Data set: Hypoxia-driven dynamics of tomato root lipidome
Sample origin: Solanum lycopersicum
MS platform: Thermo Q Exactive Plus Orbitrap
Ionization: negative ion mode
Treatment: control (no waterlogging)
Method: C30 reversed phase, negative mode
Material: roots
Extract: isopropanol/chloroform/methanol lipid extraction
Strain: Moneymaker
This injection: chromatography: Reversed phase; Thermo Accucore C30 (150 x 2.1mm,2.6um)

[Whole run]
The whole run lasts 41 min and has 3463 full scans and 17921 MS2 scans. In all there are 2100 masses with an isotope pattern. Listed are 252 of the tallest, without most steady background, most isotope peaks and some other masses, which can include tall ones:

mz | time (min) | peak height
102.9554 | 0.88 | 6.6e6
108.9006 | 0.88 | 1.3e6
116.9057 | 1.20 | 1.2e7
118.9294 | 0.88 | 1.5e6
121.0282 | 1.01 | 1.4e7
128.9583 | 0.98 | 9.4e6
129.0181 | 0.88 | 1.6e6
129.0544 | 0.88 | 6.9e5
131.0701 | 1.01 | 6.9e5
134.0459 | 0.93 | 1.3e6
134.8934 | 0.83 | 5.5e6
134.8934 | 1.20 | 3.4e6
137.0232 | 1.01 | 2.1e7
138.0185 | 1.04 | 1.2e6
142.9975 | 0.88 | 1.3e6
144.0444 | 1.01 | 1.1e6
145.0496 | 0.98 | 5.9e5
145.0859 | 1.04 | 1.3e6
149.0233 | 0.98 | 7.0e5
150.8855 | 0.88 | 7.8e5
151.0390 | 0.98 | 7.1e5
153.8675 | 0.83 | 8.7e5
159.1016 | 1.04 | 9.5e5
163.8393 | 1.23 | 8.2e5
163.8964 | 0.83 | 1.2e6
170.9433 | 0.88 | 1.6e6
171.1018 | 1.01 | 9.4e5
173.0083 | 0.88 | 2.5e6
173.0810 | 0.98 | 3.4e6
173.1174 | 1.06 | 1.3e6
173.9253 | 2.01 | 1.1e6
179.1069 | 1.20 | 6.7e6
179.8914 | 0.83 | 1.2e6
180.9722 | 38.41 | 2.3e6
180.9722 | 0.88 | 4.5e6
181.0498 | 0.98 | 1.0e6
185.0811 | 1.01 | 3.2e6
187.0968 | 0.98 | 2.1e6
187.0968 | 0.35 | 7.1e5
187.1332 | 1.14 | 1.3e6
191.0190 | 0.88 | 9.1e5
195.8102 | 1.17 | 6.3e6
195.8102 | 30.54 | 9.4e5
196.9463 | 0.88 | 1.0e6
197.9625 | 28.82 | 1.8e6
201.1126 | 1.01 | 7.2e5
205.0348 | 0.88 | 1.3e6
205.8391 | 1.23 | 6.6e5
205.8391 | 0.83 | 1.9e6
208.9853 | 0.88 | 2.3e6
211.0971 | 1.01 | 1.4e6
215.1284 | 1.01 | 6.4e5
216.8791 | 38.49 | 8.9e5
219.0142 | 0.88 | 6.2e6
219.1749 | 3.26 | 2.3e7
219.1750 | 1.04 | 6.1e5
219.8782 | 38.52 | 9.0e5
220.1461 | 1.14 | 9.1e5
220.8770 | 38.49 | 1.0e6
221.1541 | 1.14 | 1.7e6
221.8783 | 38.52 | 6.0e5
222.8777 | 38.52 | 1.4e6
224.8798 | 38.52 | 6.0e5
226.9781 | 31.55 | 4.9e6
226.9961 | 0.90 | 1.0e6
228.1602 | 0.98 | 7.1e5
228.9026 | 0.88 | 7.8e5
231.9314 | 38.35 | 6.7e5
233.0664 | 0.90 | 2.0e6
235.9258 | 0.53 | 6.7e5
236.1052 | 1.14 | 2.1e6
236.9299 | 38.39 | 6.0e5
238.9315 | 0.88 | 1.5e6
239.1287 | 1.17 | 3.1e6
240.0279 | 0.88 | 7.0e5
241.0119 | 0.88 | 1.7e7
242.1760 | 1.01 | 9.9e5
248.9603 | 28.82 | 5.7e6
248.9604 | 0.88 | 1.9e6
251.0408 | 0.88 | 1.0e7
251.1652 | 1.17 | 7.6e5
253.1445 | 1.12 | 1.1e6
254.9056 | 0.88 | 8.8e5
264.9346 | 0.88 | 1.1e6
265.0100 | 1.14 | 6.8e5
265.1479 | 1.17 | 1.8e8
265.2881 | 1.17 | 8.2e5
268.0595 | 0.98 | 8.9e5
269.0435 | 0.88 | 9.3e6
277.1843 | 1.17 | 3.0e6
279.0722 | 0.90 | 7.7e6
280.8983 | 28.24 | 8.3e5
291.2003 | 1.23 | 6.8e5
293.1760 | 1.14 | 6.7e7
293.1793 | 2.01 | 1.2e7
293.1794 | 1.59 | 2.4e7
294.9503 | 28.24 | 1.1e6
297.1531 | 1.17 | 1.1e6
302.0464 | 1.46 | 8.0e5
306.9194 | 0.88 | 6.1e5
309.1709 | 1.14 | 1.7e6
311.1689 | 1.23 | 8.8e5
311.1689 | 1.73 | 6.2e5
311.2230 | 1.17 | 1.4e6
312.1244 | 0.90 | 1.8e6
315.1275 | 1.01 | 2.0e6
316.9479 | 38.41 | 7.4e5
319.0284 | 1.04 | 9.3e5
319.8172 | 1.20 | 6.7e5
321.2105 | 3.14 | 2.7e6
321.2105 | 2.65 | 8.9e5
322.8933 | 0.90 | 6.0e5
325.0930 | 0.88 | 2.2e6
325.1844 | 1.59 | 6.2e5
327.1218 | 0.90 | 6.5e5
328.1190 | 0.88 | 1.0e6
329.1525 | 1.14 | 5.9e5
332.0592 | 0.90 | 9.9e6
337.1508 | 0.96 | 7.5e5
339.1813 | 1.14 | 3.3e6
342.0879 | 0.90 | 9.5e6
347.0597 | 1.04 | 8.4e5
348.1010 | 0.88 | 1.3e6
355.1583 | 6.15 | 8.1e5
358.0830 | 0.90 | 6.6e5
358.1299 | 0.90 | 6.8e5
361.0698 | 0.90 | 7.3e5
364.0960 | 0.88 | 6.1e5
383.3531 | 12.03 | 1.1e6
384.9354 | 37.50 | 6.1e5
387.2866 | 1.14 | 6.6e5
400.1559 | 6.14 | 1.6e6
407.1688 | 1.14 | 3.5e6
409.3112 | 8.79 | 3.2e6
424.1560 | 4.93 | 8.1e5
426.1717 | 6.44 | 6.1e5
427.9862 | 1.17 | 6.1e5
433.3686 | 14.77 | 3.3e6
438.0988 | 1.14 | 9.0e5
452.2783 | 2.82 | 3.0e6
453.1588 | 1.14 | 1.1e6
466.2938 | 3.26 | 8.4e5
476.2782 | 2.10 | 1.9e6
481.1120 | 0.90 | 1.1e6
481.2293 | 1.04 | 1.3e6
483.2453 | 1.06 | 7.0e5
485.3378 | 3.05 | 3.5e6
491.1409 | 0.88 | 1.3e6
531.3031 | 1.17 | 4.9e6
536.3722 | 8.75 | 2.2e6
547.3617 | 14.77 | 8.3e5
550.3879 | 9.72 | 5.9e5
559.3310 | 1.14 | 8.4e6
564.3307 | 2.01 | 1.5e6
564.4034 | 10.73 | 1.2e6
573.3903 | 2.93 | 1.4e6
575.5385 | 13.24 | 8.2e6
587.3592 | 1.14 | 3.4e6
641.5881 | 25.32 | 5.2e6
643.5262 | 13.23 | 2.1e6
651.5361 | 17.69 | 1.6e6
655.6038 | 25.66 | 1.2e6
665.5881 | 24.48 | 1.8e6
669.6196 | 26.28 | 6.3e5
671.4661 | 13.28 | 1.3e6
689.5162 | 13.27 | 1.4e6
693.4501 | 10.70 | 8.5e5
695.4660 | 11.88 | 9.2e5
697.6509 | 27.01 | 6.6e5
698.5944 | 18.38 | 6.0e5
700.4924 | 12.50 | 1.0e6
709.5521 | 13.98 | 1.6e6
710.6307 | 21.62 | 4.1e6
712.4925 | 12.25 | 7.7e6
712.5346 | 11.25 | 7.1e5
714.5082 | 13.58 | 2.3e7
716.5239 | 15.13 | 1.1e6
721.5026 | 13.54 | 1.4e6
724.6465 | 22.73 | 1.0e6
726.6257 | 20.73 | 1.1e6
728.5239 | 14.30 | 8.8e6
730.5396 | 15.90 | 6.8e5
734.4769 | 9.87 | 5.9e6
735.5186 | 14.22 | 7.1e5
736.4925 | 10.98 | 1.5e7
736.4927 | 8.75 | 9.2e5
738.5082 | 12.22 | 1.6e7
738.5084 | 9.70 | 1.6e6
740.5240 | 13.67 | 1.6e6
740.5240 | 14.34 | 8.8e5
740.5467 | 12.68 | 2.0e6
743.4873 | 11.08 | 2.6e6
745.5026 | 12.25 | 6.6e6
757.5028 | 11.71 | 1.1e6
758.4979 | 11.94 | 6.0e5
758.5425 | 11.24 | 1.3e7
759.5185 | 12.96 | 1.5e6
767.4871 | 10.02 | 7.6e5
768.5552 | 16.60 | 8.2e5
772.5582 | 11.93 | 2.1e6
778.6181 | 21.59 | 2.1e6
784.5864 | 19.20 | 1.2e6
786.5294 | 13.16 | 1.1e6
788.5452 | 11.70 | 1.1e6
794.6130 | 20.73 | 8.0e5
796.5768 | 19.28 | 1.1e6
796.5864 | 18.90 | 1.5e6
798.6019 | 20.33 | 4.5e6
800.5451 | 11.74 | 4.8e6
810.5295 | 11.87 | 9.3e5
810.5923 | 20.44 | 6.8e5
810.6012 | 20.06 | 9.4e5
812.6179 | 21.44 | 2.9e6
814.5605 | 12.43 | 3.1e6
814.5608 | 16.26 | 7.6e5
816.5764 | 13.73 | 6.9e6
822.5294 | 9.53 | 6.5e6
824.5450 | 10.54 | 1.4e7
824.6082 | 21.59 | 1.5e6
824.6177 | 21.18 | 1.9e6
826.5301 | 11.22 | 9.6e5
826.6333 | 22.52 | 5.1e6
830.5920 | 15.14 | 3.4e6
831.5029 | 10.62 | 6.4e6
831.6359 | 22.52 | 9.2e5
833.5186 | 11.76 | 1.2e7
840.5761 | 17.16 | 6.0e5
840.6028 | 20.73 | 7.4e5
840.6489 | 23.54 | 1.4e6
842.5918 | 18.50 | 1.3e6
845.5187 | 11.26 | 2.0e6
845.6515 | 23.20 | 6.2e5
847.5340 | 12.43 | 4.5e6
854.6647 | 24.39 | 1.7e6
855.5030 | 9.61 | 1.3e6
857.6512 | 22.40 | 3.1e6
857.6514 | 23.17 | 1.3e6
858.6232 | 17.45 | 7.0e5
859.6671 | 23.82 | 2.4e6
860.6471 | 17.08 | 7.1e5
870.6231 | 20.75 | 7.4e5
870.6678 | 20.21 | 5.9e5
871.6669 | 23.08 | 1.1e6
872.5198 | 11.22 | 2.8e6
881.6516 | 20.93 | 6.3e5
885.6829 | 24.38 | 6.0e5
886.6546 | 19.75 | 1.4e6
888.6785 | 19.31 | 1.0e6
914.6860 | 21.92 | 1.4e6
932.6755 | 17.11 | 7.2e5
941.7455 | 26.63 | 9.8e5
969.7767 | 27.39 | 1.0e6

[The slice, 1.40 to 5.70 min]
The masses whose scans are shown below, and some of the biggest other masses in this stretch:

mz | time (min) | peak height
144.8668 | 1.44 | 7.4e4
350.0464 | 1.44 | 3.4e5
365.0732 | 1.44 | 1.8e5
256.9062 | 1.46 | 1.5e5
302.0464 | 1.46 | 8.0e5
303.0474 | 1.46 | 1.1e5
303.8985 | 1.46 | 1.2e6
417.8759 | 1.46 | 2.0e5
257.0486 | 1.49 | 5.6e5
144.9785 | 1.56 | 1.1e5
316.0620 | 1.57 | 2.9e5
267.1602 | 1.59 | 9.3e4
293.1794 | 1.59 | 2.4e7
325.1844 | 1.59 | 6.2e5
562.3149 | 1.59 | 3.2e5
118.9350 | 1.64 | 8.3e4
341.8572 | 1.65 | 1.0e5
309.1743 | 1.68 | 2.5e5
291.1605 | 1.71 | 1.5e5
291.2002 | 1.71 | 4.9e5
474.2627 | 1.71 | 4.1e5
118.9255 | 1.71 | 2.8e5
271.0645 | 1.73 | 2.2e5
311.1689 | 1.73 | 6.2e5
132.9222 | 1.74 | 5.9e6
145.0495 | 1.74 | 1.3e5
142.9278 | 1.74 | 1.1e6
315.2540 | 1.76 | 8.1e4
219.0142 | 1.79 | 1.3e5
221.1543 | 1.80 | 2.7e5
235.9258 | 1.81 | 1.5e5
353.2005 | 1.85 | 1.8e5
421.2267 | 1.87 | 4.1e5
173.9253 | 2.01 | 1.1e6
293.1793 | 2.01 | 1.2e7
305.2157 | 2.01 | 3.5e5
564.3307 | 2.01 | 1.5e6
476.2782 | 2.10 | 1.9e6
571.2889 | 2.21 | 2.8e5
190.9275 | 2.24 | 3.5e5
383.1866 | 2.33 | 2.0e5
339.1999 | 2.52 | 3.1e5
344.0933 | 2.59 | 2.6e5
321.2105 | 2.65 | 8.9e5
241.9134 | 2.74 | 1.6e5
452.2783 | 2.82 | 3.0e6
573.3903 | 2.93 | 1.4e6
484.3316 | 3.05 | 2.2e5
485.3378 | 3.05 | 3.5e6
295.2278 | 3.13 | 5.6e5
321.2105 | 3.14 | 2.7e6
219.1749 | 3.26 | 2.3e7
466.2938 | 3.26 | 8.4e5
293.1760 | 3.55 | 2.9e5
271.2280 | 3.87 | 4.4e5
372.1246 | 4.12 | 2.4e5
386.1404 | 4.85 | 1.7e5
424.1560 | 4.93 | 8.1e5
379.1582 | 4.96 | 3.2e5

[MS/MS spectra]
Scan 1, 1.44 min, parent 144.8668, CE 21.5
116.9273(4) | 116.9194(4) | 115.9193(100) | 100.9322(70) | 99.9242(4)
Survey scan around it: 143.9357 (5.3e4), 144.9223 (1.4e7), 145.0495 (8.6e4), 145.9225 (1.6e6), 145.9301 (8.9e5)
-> Likely inorganic or metal-containing ion. The spectrum may be mixed.

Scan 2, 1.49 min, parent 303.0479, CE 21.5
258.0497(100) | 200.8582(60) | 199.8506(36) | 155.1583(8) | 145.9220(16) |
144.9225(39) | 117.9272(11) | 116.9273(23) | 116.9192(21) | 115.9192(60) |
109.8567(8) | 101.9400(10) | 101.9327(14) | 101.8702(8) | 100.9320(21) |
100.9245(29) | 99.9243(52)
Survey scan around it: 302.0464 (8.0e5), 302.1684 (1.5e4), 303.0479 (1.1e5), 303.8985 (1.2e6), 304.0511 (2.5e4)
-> Likely inorganic or metal-containing ion.

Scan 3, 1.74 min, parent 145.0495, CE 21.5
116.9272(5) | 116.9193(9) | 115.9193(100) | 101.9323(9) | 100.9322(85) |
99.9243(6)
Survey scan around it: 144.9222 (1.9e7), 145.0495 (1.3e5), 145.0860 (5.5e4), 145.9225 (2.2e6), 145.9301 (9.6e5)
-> Likely inorganic or metal-containing ion. The spectrum may be mixed.

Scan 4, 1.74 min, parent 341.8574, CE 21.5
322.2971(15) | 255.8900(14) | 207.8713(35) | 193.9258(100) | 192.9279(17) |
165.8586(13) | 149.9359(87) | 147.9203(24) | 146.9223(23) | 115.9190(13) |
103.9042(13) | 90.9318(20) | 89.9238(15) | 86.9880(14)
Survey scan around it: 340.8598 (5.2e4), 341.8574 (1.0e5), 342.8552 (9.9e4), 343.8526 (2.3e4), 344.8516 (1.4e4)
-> Likely inorganic or metal-containing ion.

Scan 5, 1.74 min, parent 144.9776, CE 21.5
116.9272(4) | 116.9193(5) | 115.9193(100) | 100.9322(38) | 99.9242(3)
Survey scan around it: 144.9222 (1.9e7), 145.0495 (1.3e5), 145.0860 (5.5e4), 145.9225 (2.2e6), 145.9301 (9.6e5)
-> Likely inorganic or metal-containing ion. The spectrum may be mixed.

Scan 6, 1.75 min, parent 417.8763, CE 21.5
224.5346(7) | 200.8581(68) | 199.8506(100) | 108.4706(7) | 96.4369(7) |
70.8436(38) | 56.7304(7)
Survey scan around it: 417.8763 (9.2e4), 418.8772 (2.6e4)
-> Likely inorganic or metal-containing ion.

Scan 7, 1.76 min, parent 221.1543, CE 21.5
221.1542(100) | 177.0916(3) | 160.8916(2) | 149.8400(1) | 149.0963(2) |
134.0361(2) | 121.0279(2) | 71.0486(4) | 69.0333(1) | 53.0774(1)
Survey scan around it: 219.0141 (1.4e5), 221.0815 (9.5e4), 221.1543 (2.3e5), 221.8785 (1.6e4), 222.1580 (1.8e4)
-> Tentative composition C14H21O2-. A better scan would help confirm this.

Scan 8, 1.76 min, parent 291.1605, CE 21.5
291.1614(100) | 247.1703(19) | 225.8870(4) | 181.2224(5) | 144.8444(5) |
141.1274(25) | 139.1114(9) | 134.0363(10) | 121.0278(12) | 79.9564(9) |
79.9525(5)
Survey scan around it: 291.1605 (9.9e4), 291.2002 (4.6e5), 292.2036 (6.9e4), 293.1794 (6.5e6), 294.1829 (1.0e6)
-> C17H23O4-; most likely C17H24O4 as [M-H]-. No structure assigned. A better scan would help confirm this. The spectrum may be mixed.
Peak formulas, by exact mass:
- 291.1614 precursor
- 247.1703 C16H23O2- (loss of CO2)
- 141.1274 C9H17O-
- 134.0363 C8H6O2-•
Possible structures for C17H24O4 [M-H]- (probability):
- monoisononyl phthalate, CC(C)CCCCCCOC(=O)c1ccccc1C(=O)O (0.25)
- 4-(6-methyloctoxycarbonyl)benzoic acid, CCC(C)CCCCCOC(=O)c1ccc(C(=O)O)cc1 (0.06)
- 4-(7-methyloctoxycarbonyl)benzoic acid, CC(C)CCCCCCOC(=O)c1ccc(C(=O)O)cc1 (0.04)
- 4-[(2R)-2-methyloctoxy]carbonylbenzoic acid, CCCCCCC(C)COC(=O)c1ccc(C(=O)O)cc1 (0.03)
- 4-nonoxycarbonylbenzoic acid, CCCCCCCCCOC(=O)c1ccc(C(=O)O)cc1 (0.03)
- something else (0.59)

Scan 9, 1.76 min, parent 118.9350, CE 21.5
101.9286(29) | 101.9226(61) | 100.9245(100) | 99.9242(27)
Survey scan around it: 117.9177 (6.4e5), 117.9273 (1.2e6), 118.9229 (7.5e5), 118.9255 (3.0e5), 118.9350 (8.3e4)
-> Likely inorganic or metal-containing ion. A better scan would help confirm this. The spectrum may be mixed.

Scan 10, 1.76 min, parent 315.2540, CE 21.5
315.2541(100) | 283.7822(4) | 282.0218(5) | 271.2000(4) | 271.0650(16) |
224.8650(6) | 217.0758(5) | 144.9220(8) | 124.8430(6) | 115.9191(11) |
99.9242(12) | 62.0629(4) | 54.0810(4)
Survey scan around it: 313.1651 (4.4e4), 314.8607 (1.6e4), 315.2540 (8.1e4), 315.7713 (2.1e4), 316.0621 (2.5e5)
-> Tentative composition C18H35O4-. A better scan would help confirm this.

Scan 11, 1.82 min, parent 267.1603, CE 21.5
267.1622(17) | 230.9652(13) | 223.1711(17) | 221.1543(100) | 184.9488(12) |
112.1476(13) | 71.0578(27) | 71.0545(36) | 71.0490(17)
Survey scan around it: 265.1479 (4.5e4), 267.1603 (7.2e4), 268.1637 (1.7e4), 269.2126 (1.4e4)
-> Tentative composition C15H23O4-. A better scan would help confirm this.

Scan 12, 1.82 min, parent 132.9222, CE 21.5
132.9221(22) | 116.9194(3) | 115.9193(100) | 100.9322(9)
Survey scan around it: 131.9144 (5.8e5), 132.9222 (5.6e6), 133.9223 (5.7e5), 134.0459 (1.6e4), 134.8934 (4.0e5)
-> Likely inorganic or metal-containing ion. A better scan would help confirm this.

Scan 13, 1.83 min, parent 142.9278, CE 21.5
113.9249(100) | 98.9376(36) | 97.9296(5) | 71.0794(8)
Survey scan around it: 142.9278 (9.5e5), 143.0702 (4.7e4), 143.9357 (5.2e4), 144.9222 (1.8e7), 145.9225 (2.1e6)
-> Likely inorganic or metal-containing ion. A better scan would help confirm this.

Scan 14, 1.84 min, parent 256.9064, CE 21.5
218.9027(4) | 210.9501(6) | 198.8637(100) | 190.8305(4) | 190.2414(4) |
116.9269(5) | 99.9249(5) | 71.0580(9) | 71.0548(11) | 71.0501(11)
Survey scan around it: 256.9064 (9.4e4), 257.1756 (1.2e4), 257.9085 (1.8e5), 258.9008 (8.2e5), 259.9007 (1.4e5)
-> Likely inorganic or metal-containing ion.

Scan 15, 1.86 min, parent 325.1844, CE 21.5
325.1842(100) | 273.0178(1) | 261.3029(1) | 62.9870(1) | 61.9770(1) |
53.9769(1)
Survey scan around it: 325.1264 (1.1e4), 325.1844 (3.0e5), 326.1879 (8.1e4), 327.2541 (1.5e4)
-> Ion formula C18H29O3S-; adduct and structure open. A better scan would help confirm this.

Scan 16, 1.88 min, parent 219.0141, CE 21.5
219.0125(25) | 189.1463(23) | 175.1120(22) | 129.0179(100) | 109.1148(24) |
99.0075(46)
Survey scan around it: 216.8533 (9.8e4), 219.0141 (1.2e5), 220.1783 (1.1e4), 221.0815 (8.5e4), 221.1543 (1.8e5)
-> Tentative composition C7H7O8-. A better scan would help confirm this.

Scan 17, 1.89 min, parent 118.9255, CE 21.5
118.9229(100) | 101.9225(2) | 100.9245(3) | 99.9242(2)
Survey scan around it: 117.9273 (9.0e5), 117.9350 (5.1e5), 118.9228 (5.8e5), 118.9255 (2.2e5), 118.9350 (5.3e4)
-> Likely inorganic or metal-containing ion.

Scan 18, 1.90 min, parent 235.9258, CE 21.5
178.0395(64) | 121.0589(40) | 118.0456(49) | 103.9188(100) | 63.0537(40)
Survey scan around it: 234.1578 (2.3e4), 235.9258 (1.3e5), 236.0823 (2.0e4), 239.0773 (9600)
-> Likely inorganic or metal-containing ion. A better scan would help confirm this.

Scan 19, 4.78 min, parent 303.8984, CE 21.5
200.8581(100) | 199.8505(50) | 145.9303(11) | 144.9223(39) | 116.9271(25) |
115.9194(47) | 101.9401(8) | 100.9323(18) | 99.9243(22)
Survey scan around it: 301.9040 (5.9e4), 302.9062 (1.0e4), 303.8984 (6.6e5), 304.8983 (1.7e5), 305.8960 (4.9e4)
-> Likely inorganic or metal-containing ion.

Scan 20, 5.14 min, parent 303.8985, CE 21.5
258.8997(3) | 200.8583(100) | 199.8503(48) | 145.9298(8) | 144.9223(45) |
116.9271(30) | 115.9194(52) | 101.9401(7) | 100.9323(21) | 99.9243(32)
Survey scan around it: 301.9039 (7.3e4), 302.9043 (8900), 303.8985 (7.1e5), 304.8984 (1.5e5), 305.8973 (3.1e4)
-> Likely inorganic or metal-containing ion.

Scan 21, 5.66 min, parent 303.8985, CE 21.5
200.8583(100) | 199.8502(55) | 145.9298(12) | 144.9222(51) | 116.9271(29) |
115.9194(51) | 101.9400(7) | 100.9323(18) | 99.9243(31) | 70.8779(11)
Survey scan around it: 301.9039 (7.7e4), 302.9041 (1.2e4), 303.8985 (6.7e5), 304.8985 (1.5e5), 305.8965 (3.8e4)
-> Likely inorganic or metal-containing ion.

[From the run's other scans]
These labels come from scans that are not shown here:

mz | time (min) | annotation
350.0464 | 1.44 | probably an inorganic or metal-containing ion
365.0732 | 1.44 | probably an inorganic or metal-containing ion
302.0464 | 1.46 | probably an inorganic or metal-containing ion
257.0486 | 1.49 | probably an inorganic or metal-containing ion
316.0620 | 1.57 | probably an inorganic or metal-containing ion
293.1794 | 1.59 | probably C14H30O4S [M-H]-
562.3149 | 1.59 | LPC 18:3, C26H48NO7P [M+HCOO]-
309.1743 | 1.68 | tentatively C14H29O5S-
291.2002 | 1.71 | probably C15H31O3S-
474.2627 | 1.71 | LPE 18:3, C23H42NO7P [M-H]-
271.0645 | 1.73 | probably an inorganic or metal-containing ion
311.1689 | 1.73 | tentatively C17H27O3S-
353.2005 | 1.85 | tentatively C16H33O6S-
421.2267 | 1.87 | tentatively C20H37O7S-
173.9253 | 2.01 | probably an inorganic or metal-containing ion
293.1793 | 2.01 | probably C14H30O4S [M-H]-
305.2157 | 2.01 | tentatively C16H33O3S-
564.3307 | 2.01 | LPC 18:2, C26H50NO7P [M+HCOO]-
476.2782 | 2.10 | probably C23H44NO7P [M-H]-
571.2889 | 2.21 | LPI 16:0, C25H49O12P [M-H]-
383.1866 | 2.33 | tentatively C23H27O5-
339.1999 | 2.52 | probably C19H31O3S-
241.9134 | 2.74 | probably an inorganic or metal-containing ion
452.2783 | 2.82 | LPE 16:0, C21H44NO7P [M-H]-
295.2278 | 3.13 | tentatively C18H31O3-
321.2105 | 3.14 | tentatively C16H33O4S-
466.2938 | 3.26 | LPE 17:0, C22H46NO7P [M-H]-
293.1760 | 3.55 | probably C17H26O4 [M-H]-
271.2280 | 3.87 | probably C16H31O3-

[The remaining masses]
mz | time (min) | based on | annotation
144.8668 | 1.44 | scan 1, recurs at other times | probably an inorganic or metal-containing ion (perhaps background, or a peak's tail)
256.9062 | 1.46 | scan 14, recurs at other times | probably an inorganic or metal-containing ion (perhaps background, or a peak's tail)
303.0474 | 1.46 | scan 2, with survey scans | probably an isotope peak of 302.0464
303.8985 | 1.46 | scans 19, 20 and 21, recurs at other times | probably an inorganic or metal-containing ion (perhaps background, or a peak's tail)
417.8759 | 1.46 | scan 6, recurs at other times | probably an inorganic or metal-containing ion (perhaps background, or a peak's tail)
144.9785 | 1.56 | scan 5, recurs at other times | probably an inorganic or metal-containing ion (perhaps background, or a peak's tail)
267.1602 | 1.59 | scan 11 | tentatively C15H23O4-
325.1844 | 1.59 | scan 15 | probably C18H29O3S-
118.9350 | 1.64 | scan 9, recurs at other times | probably an inorganic or metal-containing ion (perhaps background, or a peak's tail)
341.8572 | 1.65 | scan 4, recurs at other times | probably an inorganic or metal-containing ion (perhaps background, or a peak's tail)
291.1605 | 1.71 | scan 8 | probably C17H24O4 [M-H]- (the spectrum may be mixed)
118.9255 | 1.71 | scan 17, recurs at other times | probably an inorganic or metal-containing ion (perhaps background, or a peak's tail)
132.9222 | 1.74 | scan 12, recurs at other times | probably an inorganic or metal-containing ion (perhaps background, or a peak's tail)
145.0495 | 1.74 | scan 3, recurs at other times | probably an inorganic or metal-containing ion (perhaps background, or a peak's tail)
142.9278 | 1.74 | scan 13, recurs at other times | probably an inorganic or metal-containing ion (perhaps background, or a peak's tail)
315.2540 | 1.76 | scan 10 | tentatively C18H35O4-
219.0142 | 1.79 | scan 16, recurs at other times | tentatively C7H7O8- (perhaps background, or a peak's tail)
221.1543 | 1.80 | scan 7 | tentatively C14H21O2-
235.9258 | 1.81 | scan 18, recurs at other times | probably an inorganic or metal-containing ion (perhaps background, or a peak's tail)
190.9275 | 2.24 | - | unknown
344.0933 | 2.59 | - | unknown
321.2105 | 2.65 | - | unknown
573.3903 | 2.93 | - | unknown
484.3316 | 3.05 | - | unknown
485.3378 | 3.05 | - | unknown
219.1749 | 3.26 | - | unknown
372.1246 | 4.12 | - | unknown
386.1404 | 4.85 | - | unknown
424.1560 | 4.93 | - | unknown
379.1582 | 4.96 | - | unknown